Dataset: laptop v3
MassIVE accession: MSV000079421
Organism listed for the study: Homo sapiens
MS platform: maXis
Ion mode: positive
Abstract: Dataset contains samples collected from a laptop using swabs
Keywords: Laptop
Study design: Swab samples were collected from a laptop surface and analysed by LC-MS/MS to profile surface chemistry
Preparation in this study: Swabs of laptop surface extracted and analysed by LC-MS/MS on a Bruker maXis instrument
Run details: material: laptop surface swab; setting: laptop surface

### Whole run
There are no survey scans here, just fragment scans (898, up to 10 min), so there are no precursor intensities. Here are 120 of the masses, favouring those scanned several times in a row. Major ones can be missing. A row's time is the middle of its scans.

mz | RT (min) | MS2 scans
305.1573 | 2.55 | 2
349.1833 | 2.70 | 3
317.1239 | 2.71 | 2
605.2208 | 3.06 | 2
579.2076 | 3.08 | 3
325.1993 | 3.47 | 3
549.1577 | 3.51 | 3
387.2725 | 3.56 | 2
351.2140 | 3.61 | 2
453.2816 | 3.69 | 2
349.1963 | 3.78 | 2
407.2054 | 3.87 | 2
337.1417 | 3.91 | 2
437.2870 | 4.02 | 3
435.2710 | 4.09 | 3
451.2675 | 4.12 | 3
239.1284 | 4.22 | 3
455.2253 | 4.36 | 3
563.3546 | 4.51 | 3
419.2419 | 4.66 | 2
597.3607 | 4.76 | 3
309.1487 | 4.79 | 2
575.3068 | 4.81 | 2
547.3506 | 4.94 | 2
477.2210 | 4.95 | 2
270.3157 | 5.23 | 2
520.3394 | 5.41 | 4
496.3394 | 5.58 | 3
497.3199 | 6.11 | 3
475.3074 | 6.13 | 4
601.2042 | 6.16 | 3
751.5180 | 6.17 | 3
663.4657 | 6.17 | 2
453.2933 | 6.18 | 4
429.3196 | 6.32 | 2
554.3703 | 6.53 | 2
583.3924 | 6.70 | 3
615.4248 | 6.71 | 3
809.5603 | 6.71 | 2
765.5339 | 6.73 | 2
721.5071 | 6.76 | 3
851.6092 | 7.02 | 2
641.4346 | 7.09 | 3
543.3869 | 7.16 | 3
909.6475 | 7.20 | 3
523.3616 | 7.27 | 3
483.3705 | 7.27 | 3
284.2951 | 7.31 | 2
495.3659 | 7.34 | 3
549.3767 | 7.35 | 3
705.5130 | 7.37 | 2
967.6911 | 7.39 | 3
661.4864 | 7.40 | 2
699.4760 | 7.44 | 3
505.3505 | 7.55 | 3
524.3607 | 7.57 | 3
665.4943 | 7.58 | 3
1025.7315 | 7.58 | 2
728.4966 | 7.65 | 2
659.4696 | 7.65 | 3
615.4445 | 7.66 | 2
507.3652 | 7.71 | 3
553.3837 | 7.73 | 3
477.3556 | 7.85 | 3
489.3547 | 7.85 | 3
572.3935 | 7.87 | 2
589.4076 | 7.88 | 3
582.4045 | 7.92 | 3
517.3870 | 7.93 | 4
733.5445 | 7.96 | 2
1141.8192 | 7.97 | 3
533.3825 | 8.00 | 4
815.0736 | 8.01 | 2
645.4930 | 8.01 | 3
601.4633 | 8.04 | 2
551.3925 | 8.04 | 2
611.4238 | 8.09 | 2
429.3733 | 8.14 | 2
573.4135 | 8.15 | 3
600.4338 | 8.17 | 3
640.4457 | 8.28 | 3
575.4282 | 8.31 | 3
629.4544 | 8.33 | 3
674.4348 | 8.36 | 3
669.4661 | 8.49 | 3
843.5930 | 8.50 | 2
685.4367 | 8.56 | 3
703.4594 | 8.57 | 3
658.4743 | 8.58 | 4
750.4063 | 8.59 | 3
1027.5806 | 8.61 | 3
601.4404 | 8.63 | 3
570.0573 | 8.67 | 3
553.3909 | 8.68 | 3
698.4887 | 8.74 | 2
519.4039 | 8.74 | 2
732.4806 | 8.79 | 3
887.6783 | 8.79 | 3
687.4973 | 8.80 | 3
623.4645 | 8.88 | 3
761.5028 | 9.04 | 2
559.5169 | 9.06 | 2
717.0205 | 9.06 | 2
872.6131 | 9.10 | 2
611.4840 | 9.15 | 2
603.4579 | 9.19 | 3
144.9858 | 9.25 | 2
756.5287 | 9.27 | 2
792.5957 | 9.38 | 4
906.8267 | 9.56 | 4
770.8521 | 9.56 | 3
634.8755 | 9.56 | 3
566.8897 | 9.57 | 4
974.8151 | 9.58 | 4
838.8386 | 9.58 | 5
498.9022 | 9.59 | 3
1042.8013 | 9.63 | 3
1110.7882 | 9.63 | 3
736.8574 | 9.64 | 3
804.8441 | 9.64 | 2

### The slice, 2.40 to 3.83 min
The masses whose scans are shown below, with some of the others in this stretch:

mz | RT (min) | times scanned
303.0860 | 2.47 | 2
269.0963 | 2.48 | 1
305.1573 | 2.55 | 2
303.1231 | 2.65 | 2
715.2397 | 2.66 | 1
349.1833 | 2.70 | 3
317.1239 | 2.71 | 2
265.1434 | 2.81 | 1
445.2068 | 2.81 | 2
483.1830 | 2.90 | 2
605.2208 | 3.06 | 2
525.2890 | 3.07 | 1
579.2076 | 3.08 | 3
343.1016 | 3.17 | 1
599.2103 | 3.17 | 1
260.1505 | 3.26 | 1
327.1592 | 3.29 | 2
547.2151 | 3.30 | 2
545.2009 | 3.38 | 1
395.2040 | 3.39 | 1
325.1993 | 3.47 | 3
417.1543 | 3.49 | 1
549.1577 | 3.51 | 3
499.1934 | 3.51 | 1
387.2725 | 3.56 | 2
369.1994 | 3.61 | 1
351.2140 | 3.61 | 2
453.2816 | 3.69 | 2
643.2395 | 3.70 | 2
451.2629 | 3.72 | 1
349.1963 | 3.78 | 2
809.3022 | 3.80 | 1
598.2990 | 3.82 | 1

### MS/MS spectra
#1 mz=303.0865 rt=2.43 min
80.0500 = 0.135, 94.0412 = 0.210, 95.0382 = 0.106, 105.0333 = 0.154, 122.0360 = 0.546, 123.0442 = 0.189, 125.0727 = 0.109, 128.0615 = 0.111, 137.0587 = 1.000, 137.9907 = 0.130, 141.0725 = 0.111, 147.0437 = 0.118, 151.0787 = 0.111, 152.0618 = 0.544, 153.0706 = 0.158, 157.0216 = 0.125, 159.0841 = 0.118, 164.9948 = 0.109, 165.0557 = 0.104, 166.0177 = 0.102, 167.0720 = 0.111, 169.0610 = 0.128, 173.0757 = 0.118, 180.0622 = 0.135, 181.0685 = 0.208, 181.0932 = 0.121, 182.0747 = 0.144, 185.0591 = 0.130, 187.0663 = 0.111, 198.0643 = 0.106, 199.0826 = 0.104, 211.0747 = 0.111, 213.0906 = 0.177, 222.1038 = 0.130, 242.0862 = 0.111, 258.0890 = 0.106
Ion formula C16H15O6+; adduct and structure open.
Fragment ions: 94.0412 C6H6O+• | 105.0333 C7H5O+ (C9H10O5 lost) | 122.0360 C7H6O2+• | 123.0442 C7H7O2+ (C9H8O4 lost) | 128.0615 C10H8+• | 137.0587 C8H9O2+ (C8H6O4 lost) | 147.0437 C9H7O2+ (C7H8O4 lost) | 152.0618 C12H8+• | 153.0706 C12H9+ (C4H6O6 lost) | 185.0591 C12H9O2+ (C4H6O4 lost) | 211.0747 C14H11O2+ (C2H4O4 lost) | 213.0906 C14H13O2+ (C2H2O4 lost) | 258.0890 C15H14O4+•

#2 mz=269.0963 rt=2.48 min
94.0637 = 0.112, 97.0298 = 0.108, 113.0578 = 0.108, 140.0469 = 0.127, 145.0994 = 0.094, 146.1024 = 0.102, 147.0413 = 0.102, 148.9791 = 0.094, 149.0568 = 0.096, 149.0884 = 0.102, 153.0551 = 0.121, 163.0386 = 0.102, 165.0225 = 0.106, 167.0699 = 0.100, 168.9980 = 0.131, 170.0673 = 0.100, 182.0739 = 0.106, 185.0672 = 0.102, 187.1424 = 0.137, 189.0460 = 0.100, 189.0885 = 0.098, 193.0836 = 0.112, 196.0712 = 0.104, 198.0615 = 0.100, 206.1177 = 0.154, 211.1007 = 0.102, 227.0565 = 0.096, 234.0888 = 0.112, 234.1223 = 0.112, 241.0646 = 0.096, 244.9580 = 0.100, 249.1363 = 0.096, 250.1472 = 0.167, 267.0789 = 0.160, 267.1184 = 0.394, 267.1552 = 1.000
By mass alone: 153.0551 C8H9O3+. Formula: undetermined. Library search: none.

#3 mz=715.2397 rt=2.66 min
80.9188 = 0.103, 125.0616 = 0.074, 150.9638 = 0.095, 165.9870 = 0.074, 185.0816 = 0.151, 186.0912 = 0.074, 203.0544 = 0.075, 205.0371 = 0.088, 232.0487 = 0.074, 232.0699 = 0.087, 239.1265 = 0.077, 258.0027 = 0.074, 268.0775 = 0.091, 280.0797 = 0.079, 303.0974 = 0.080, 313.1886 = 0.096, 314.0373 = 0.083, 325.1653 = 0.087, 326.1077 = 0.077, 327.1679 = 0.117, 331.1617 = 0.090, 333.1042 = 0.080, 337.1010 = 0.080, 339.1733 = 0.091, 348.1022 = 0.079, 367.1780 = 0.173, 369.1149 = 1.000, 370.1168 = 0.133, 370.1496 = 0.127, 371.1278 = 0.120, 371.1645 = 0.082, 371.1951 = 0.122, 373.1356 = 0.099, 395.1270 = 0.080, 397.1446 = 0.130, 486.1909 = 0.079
Ranked ion formulas (unconfirmed): C27H43N2O20+, score 0.19. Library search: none.

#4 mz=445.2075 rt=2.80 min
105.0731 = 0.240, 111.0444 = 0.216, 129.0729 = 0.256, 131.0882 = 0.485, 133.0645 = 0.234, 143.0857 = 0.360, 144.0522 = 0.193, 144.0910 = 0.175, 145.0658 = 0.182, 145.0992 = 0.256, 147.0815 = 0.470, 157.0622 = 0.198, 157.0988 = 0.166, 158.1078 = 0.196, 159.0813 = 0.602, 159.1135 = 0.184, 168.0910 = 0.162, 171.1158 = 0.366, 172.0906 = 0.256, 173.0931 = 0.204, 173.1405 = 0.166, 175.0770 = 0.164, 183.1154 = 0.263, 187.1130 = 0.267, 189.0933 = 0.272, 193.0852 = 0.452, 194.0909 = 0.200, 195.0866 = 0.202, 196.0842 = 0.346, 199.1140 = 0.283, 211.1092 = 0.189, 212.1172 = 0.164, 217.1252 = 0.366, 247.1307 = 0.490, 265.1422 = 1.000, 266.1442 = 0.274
[M+H]+ of C21H32O10; probably dihydrophaseic acid 4-O-glucoside, CC(C=CC1(O)C2(C)COC1(C)CC(OC1OC(CO)C(O)C(O)C1O)C2)=CC(=O)O or a near isomer. Some main peaks are unassigned, so the spectrum may be mixed.

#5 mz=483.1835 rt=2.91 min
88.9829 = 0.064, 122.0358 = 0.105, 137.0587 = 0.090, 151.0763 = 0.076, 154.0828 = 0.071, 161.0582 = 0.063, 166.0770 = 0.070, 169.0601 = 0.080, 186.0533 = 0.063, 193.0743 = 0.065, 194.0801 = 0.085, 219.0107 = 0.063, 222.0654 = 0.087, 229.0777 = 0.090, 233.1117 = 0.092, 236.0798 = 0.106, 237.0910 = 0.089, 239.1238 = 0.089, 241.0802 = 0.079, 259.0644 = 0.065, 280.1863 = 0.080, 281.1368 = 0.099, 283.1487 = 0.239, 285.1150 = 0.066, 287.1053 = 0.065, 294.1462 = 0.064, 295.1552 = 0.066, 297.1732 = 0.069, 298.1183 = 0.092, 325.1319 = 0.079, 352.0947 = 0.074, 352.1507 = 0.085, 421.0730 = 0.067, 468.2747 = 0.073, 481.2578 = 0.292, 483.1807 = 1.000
By mass alone: 169.0601 C7H9N2O3+, 151.0763 C9H11O2+. Formula: undetermined. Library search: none.

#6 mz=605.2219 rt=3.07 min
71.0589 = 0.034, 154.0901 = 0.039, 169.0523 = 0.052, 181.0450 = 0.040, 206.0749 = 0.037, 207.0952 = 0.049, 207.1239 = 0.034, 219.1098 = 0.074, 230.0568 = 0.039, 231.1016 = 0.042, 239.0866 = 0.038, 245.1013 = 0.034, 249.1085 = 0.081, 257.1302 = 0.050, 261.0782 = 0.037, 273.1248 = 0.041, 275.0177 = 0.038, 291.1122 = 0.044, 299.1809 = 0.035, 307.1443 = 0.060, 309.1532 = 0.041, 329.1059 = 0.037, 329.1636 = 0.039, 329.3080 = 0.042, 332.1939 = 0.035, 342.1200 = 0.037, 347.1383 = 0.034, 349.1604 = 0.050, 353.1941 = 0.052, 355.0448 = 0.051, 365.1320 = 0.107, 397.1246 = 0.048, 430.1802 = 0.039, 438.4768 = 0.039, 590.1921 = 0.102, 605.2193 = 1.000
Tentative composition C28H38NaO13+. A better scan would help confirm this.

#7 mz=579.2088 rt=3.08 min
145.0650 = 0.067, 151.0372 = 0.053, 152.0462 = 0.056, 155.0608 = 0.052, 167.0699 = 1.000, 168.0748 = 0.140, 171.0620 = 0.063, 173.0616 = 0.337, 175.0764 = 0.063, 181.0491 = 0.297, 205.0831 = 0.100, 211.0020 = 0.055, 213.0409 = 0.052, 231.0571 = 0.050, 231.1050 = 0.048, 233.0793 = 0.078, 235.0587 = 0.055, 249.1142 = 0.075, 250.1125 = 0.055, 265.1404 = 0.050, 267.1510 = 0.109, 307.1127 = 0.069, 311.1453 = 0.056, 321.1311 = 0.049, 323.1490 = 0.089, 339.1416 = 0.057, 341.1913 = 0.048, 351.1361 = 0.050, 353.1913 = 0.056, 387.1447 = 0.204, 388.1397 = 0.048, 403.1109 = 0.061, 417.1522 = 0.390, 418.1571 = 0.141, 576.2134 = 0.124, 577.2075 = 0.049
Tentative composition C28H35O13+. A better scan would help confirm this.
Fragment ions: 145.0650 C10H9O+ | 167.0699 C9H11O3+ | 175.0764 C11H11O2+ | 181.0491 C9H9O4+ | 233.0793 C13H13O4+ | 235.0587 C12H11O5+ | 307.1127 C23H15O+ | 321.1311 C17H21O6+ | 323.1490 C17H23O6+ | 339.1416 C17H23O7+ | 341.1913 C25H25O+ | 351.1361 C25H19O2+ | 353.1913 C26H25O+ | 387.1447 C21H23O7+ (C7H12O6 lost) | 417.1522 C22H25O8+ (C6H10O5 lost)

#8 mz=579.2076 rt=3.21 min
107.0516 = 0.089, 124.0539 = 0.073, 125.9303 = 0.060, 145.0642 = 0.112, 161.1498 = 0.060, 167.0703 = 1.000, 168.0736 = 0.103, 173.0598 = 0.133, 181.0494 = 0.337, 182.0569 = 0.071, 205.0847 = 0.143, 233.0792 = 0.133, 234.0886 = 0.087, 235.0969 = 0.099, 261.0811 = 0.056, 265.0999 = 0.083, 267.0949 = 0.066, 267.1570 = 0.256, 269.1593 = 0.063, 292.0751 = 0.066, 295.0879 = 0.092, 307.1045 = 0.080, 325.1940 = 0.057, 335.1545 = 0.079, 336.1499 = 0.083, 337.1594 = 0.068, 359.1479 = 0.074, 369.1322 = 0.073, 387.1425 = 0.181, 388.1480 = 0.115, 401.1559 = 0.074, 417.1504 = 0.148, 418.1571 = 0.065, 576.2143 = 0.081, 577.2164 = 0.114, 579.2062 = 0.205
Tentative composition C28H35O13+.
Fragment ions: 145.0642 C10H9O+ | 167.0703 C9H11O3+ | 173.0598 C11H9O2+ | 181.0494 C9H9O4+ | 205.0847 C12H13O3+ | 233.0792 C13H13O4+ | 235.0969 C13H15O4+ | 261.0811 C7H17O10+ | 265.0999 C21H13+ | 325.1940 C25H25+ | 337.1594 C25H21O+ | 359.1479 C20H23O6+ | 369.1322 C21H21O6+ | 387.1425 C21H23O7+ (C7H12O6 lost) | 579.2062 C28H35O13+ precursor

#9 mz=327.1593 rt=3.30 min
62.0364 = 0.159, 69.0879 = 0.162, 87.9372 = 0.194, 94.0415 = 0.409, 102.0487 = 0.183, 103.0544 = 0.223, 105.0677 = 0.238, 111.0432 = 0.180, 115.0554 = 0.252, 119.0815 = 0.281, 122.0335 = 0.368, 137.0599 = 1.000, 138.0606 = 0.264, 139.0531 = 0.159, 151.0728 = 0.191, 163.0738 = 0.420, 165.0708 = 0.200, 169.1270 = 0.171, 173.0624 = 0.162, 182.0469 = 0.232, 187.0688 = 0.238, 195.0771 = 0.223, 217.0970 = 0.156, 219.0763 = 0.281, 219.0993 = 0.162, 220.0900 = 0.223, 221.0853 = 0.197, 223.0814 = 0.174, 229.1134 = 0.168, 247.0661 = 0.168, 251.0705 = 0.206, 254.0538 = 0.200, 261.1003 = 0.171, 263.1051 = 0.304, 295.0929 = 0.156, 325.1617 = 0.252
C20H23O4+; most likely C20H22O4 as [M+H]+. No structure assigned. Some main peaks are unassigned, so the spectrum may be mixed.

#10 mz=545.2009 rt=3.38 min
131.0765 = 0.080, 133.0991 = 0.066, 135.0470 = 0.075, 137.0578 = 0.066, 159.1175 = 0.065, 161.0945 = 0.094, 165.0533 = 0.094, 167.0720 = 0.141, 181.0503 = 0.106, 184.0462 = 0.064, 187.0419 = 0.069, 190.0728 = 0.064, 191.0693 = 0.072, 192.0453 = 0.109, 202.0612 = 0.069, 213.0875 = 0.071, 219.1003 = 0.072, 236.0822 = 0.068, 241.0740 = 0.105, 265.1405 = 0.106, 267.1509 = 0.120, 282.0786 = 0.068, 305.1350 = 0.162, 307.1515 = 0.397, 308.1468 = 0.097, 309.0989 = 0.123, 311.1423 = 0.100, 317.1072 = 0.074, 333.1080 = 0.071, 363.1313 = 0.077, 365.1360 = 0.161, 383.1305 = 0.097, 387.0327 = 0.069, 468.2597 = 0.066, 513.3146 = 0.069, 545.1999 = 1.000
Tentative composition C26H34NaO11+. A better scan would help confirm this.
Fragment ions: 137.0578 C6H10NaO2+ | 159.1175 C12H15+ | 161.0945 C9H14NaO+ | 181.0503 C9H9O4+ | 191.0693 C11H11O3+ | 213.0875 C12H14NaO2+ | 265.1405 C13H22NaO4+ | 305.1350 C15H22NaO5+ | 307.1515 C15H24NaO5+ | 311.1423 C23H19O+ | 317.1072 C10H21O11+ | 333.1080 C19H18NaO4+ | 365.1360 C20H22NaO5+ (C6H12O6 lost) | 383.1305 C16H24NaO9+ (C10H10O2 lost) | 387.0327 C16H12NaO10+ (C10H22O lost) | 545.1999 C26H34NaO11+ precursor

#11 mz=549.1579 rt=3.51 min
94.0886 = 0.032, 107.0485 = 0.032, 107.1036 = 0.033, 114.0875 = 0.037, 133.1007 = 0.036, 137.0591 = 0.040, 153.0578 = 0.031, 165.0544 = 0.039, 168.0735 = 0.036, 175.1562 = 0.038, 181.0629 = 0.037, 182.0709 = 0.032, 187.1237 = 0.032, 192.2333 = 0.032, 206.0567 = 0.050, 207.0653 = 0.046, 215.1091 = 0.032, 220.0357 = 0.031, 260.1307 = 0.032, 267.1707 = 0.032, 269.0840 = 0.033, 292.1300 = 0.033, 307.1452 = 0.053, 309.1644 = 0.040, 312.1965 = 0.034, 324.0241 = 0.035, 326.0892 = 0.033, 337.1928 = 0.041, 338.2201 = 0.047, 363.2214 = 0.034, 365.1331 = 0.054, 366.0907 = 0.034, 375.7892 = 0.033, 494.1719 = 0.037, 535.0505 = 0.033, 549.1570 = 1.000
Tentative composition C24H30NaO13+. A better scan would help confirm this.

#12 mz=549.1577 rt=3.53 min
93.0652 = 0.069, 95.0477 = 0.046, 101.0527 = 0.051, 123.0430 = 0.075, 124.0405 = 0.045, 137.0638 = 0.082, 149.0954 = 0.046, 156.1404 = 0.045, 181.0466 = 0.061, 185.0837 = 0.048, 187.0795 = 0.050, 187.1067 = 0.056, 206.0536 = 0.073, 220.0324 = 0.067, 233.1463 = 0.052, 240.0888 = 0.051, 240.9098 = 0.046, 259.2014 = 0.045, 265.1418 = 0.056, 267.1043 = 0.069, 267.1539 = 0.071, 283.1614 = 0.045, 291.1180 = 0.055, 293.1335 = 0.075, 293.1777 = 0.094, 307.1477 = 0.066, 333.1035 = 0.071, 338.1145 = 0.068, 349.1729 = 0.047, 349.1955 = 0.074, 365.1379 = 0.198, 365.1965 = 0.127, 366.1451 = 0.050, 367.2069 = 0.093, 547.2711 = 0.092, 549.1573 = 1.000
Tentative composition C24H30NaO13+. A better scan would help confirm this.

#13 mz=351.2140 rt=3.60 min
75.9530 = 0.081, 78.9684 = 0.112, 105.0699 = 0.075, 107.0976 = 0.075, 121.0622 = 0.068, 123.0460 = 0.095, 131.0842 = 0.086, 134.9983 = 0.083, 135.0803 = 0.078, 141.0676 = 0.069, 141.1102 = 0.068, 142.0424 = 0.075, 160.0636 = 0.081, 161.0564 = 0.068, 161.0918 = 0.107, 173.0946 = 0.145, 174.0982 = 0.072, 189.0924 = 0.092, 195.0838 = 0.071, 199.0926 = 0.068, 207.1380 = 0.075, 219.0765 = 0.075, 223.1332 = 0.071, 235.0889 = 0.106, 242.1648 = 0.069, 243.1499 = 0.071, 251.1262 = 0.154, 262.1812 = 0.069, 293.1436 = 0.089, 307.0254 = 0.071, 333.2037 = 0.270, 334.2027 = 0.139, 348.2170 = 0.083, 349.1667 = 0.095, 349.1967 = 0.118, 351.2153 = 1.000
Losses from the precursor: H2O to 333.2037. By mass alone: 161.0918 C6H13N2O3+, 105.0699 C8H9+. Formula: undetermined. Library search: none.

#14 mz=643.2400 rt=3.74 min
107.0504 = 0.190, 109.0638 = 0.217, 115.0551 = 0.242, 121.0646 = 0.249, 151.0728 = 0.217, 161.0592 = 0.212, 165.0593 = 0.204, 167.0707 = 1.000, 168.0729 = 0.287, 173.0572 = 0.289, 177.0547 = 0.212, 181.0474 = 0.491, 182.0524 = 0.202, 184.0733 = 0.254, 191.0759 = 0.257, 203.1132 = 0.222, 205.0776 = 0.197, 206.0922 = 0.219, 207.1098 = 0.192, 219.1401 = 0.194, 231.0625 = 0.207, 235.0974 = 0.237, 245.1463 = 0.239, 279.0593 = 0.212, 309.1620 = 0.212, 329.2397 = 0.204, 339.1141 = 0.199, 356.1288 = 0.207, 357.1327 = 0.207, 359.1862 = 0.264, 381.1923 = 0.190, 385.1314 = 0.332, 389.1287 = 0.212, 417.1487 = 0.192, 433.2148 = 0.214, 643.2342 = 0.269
Tentative composition C33H39O13+. A better scan would help confirm this.

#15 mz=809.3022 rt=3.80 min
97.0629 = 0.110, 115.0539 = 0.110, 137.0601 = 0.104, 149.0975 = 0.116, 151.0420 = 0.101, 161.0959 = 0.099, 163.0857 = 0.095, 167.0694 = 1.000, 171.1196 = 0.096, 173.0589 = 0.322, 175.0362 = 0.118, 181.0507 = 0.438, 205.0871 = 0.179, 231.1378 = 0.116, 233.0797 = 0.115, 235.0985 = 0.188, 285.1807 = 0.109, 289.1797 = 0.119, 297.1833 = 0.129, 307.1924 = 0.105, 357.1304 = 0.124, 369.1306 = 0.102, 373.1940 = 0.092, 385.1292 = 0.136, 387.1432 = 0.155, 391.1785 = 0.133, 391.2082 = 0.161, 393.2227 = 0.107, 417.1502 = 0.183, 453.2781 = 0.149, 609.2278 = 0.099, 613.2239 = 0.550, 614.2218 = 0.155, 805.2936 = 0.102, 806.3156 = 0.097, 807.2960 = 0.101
Tentative composition C42H49O16+. Likely class: Furanoid lignans.
Fragment ions: 115.0539 C9H7+ | 137.0601 C8H9O2+ | 161.0959 C11H13O+ | 167.0694 C9H11O3+ | 173.0589 C11H9O2+ | 205.0871 C12H13O3+ | 231.1378 C15H19O2+ | 233.0797 C13H13O4+ | 289.1797 C18H25O3+ | 297.1833 C20H25O2+ | 373.1940 C29H25+ | 385.1292 C21H21O7+ | 387.1432 C21H23O7+ | 391.1785 C14H31O12+ | 393.2227 C29H29O+ | 417.1502 C29H21O3+ | 453.2781 C32H37O2+ | 614.2218 C28H38O15+•

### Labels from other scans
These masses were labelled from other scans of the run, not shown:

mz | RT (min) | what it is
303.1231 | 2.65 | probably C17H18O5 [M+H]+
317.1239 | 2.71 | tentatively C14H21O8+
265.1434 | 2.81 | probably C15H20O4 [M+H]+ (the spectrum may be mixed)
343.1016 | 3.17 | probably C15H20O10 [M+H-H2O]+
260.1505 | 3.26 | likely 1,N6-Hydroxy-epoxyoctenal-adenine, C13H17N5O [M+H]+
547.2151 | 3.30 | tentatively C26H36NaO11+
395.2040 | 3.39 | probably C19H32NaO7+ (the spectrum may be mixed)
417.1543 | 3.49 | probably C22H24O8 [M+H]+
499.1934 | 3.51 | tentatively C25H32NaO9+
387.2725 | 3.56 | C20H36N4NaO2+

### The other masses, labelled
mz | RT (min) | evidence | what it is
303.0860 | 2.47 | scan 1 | C16H15O6+
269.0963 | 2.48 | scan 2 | unlabelled
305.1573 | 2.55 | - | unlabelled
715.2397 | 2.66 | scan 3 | unlabelled
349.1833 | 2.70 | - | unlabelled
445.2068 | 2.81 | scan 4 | likely dihydrophaseic acid 4-O-glucoside or an isomer, C21H32O10 [M+H]+ (the spectrum may be mixed)
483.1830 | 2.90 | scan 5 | unlabelled
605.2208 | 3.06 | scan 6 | tentatively C28H38NaO13+
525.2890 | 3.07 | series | probably an ethoxylated polymer, one of a series 44.026 Da apart in neutral mass
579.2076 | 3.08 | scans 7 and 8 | tentatively C28H35O13+
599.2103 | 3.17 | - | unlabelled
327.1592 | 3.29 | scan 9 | probably C20H22O4 [M+H]+ (the spectrum may be mixed)
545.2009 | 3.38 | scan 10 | tentatively C26H34NaO11+
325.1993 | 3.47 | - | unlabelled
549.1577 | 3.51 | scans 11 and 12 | tentatively C24H30NaO13+
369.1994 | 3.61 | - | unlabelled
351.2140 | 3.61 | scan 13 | unlabelled
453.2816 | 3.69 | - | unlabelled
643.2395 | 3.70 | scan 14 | tentatively C33H39O13+
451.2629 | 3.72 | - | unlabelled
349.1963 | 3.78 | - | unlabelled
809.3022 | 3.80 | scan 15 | tentatively C42H49O16+
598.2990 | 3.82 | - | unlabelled